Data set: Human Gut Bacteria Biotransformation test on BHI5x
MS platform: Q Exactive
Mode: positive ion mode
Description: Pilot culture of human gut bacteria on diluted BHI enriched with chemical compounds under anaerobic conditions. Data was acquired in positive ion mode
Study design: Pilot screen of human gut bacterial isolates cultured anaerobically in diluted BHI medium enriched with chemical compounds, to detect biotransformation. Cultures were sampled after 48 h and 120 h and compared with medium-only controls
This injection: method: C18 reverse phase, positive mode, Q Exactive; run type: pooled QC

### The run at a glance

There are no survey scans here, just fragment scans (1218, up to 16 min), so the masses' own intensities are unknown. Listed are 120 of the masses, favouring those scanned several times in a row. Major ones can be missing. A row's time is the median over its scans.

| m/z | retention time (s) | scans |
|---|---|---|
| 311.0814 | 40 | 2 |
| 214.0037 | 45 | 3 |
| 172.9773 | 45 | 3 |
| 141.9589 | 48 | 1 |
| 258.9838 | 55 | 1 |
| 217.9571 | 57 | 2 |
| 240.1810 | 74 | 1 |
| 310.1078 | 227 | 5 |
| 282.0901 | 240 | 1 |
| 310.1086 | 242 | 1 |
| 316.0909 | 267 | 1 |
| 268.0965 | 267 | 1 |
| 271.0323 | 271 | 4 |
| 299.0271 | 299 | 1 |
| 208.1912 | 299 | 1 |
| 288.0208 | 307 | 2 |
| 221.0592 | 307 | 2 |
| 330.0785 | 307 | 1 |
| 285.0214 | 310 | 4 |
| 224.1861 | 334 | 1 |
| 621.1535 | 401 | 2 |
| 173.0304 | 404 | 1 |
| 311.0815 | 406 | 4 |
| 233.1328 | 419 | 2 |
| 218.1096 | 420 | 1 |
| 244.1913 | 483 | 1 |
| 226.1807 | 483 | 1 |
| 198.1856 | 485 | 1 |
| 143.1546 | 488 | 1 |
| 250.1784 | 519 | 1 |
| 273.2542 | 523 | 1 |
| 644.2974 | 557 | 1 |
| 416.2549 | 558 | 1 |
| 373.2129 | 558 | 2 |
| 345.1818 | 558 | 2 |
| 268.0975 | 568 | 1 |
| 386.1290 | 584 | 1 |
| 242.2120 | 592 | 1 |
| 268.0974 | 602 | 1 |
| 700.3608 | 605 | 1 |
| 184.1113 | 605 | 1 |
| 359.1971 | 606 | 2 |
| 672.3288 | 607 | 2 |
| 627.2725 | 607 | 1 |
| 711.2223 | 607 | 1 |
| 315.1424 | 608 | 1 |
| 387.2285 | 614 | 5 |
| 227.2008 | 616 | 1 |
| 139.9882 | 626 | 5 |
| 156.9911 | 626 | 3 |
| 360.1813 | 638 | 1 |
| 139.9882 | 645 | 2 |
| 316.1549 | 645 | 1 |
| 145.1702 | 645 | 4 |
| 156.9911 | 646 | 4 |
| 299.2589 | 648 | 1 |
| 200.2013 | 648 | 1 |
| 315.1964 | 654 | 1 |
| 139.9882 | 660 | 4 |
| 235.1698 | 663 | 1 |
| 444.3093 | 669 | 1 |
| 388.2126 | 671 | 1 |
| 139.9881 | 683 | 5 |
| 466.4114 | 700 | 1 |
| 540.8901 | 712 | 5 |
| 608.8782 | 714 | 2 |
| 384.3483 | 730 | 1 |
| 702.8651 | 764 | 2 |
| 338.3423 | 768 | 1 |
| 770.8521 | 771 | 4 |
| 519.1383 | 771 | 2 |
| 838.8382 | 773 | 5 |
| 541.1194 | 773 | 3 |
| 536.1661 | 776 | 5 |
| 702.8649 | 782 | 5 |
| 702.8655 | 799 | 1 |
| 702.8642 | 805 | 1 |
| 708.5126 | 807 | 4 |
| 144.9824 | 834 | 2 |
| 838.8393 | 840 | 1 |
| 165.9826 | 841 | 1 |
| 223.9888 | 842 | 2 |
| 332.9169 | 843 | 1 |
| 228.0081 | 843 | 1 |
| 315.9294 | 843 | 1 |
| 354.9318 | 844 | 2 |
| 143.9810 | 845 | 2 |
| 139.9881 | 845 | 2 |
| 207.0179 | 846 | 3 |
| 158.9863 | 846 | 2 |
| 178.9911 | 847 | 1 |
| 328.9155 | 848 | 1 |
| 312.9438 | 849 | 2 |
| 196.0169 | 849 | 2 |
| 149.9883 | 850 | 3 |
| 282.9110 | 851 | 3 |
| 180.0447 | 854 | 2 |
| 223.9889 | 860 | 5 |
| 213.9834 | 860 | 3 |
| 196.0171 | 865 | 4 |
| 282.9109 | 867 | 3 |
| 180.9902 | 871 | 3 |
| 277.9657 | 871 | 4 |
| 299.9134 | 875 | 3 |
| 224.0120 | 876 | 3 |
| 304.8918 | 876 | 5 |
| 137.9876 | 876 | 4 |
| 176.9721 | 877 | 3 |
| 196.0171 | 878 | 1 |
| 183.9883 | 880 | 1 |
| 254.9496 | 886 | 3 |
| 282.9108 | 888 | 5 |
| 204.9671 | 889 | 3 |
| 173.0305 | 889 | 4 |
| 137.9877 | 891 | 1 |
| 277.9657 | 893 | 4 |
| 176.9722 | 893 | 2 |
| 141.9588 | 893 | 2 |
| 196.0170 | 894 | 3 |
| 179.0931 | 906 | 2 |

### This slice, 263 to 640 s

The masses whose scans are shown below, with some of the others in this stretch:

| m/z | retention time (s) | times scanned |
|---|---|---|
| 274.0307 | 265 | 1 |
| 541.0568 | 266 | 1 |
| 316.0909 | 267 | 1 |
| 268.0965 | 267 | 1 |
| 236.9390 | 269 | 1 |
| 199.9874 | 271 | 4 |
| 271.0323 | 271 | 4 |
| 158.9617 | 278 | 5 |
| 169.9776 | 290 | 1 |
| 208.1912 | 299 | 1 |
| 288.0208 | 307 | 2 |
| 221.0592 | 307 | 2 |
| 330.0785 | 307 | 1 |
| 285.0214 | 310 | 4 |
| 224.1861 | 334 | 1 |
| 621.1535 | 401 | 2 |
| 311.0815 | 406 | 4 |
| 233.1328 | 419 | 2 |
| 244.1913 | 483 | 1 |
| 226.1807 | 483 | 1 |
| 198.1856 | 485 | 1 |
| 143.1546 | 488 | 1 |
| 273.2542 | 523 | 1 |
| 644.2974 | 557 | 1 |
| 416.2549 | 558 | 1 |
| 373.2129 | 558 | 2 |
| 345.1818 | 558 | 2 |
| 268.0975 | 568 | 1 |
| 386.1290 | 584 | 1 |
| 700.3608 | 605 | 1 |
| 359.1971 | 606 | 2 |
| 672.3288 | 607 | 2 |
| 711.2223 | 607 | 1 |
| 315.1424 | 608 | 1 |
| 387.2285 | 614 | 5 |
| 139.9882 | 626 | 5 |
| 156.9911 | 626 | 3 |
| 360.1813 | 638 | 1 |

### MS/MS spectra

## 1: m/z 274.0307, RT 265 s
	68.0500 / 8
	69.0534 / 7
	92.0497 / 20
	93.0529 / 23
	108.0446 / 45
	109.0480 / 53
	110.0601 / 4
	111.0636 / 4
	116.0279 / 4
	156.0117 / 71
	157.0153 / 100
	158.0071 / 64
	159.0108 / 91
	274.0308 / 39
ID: Formula: undetermined. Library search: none.

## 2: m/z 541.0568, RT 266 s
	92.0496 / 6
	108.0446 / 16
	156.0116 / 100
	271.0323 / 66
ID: The ion at 271.0323 would be the monomer if this is a proton-bound dimer. Formula: undetermined. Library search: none.

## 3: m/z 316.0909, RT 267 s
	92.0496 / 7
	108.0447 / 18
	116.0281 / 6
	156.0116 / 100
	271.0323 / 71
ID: Precursor loses C2H7N to 271.0323. Ranked ion formulas (unconfirmed): C13H13F3N3O3+, score 0.18. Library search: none.

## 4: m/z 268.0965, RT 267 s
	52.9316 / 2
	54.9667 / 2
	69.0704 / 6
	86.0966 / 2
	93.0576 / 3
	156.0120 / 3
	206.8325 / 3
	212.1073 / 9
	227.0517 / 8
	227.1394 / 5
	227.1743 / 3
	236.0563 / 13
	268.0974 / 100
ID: Ion formula probably C16H14NO3+. This scan alone may not settle the call.

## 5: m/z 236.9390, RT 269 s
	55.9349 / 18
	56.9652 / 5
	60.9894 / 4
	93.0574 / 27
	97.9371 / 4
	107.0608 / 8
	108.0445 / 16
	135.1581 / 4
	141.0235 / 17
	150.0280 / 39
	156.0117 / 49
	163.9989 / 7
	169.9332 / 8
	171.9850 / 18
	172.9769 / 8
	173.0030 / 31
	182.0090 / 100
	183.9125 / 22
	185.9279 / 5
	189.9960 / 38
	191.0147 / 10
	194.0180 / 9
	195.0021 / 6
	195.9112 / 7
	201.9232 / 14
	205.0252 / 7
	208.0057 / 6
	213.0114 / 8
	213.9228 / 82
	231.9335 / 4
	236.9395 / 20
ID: Likely inorganic or metal-containing ion. This scan alone may not settle the call.

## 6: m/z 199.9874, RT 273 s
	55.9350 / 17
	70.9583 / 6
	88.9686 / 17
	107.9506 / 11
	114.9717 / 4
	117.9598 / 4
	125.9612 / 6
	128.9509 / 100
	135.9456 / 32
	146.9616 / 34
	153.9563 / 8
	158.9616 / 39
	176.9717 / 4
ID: Likely inorganic or metal-containing ion.

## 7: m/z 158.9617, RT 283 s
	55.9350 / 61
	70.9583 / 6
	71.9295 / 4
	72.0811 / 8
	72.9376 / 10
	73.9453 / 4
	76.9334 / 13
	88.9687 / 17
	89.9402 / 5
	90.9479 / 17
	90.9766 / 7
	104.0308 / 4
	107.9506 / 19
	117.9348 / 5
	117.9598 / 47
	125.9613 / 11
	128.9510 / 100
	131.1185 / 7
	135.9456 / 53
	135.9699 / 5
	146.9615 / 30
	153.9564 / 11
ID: Likely salt cluster ion.

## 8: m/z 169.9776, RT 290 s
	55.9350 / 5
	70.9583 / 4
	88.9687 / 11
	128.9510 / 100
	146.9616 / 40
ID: Likely inorganic or metal-containing ion.

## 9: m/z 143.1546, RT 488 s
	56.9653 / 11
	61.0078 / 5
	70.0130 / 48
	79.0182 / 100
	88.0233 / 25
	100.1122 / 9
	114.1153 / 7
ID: Ion formula probably C8H19N2+. This spectrum alone may not be enough to confirm it. Much of the strong signal is not assigned to this ion.

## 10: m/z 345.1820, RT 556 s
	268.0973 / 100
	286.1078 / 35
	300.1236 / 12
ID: Ion formula probably C19H25N2O4+.
Possible structures for C19H21NO4 [M+NH4]+ (probability): CCCOC(=O)c1cccc(N2C(=O)C3C4CCC(C4)C3C2=O)c1 0.12; CC(C)OC(=O)c1cccc(N2C(=O)C3C4CCC(C4)C3C2=O)c1 0.08; CC(C)OC(=O)c1cc2cc3c4c(c2oc1=O)CCCN4CCC3 0.04; something else 0.76
Peak formulas, by exact mass: 268.0973 C16H14NO3+; 286.1078 C16H16NO4+; 300.1236 C17H18NO4+

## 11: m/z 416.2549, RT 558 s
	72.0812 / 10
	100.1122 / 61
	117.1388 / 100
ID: Ranked ion formulas (unconfirmed): C23H34N3O4+, score 0.85. Top candidate: [M+H]+ of C23H33N3O4. Assuming C23H34N3O4+: peaks explained: 117.1388 C6H17N2+, 100.1122 C6H14N+, 72.0812 C4H10N+. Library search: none.

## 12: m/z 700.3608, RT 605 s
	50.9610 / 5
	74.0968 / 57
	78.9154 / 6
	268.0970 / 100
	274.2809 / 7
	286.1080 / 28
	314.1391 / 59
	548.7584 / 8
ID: Ranked ion formulas (unconfirmed): C40H50N3O8+, score 0.11. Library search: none.

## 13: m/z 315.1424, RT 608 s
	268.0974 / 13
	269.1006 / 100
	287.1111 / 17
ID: Ion formula probably C18H20NO4+. The selected precursor is its M+1 isotope peak.

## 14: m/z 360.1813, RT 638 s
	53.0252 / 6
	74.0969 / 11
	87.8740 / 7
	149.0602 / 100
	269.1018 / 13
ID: Ion C20H26NO5+, likely [M+H]+ of C20H25NO5; structure open.
Peak formulas, by exact mass: 74.0969 C4H12N+; 149.0602 C9H9O2+

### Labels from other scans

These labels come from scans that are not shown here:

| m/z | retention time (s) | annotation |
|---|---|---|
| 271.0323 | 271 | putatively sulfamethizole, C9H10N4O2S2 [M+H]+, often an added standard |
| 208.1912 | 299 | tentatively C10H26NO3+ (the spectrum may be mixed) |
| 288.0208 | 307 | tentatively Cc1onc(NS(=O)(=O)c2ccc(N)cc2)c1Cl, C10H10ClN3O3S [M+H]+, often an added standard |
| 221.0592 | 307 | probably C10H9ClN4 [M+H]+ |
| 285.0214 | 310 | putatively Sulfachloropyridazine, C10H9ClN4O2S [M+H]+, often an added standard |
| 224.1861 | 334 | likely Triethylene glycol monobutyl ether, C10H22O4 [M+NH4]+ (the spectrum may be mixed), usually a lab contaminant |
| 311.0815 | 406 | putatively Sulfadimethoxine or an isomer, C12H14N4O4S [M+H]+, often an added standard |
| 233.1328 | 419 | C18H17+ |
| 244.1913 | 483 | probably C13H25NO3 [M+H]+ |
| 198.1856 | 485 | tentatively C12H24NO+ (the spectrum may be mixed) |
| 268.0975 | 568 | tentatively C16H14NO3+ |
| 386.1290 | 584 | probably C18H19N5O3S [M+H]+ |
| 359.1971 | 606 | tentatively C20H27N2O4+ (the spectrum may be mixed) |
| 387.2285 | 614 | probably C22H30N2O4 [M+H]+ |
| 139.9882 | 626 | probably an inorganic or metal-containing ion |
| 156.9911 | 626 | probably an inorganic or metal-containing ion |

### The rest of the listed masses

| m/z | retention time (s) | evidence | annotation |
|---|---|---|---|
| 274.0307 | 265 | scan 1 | unlabelled |
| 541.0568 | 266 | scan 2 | unlabelled |
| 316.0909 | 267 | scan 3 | unlabelled |
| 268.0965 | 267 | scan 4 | tentatively C16H14NO3+ |
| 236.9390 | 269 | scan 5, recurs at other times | probably an inorganic or metal-containing ion (perhaps background, or a peak's tail) |
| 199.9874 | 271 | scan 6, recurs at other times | probably an inorganic or metal-containing ion (perhaps background, or a peak's tail) |
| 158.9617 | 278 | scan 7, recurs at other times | probably a salt cluster ion (perhaps background, or a peak's tail) |
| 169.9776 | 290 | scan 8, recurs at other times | probably an inorganic or metal-containing ion (perhaps background, or a peak's tail) |
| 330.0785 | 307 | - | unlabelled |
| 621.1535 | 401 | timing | probably [2M+H]+ of the molecule that gives 311.0815 (putatively Sulfadimethoxine or an isomer), often an added standard |
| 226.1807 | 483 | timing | probably [M+H-H2O]+ of the molecule that gives 244.1913 (C13H25NO3) |
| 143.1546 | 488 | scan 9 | tentatively C8H19N2+ (the spectrum may be mixed) |
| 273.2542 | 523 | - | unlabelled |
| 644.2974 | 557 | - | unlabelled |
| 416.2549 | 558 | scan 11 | unlabelled |
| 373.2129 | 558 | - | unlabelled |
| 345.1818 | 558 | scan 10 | tentatively C19H25N2O4+ |
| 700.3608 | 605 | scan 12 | unlabelled |
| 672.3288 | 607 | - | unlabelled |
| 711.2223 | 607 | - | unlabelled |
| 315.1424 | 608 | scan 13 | perhaps an isotope peak of C18H20NO4+ |
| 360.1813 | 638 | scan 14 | probably C20H25NO5 [M+H]+ |

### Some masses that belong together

- At 406 s, 2 masses probably come from one molecule, putatively Sulfadimethoxine or an isomer (C12H14N4O4S), often an added standard: 311.0815 [M+H]+ and 621.1535 [2M+H]+.
- At 483 s, 2 masses probably come from one molecule, C13H25NO3: 244.1913 [M+H]+ and 226.1807 [M+H-H2O]+.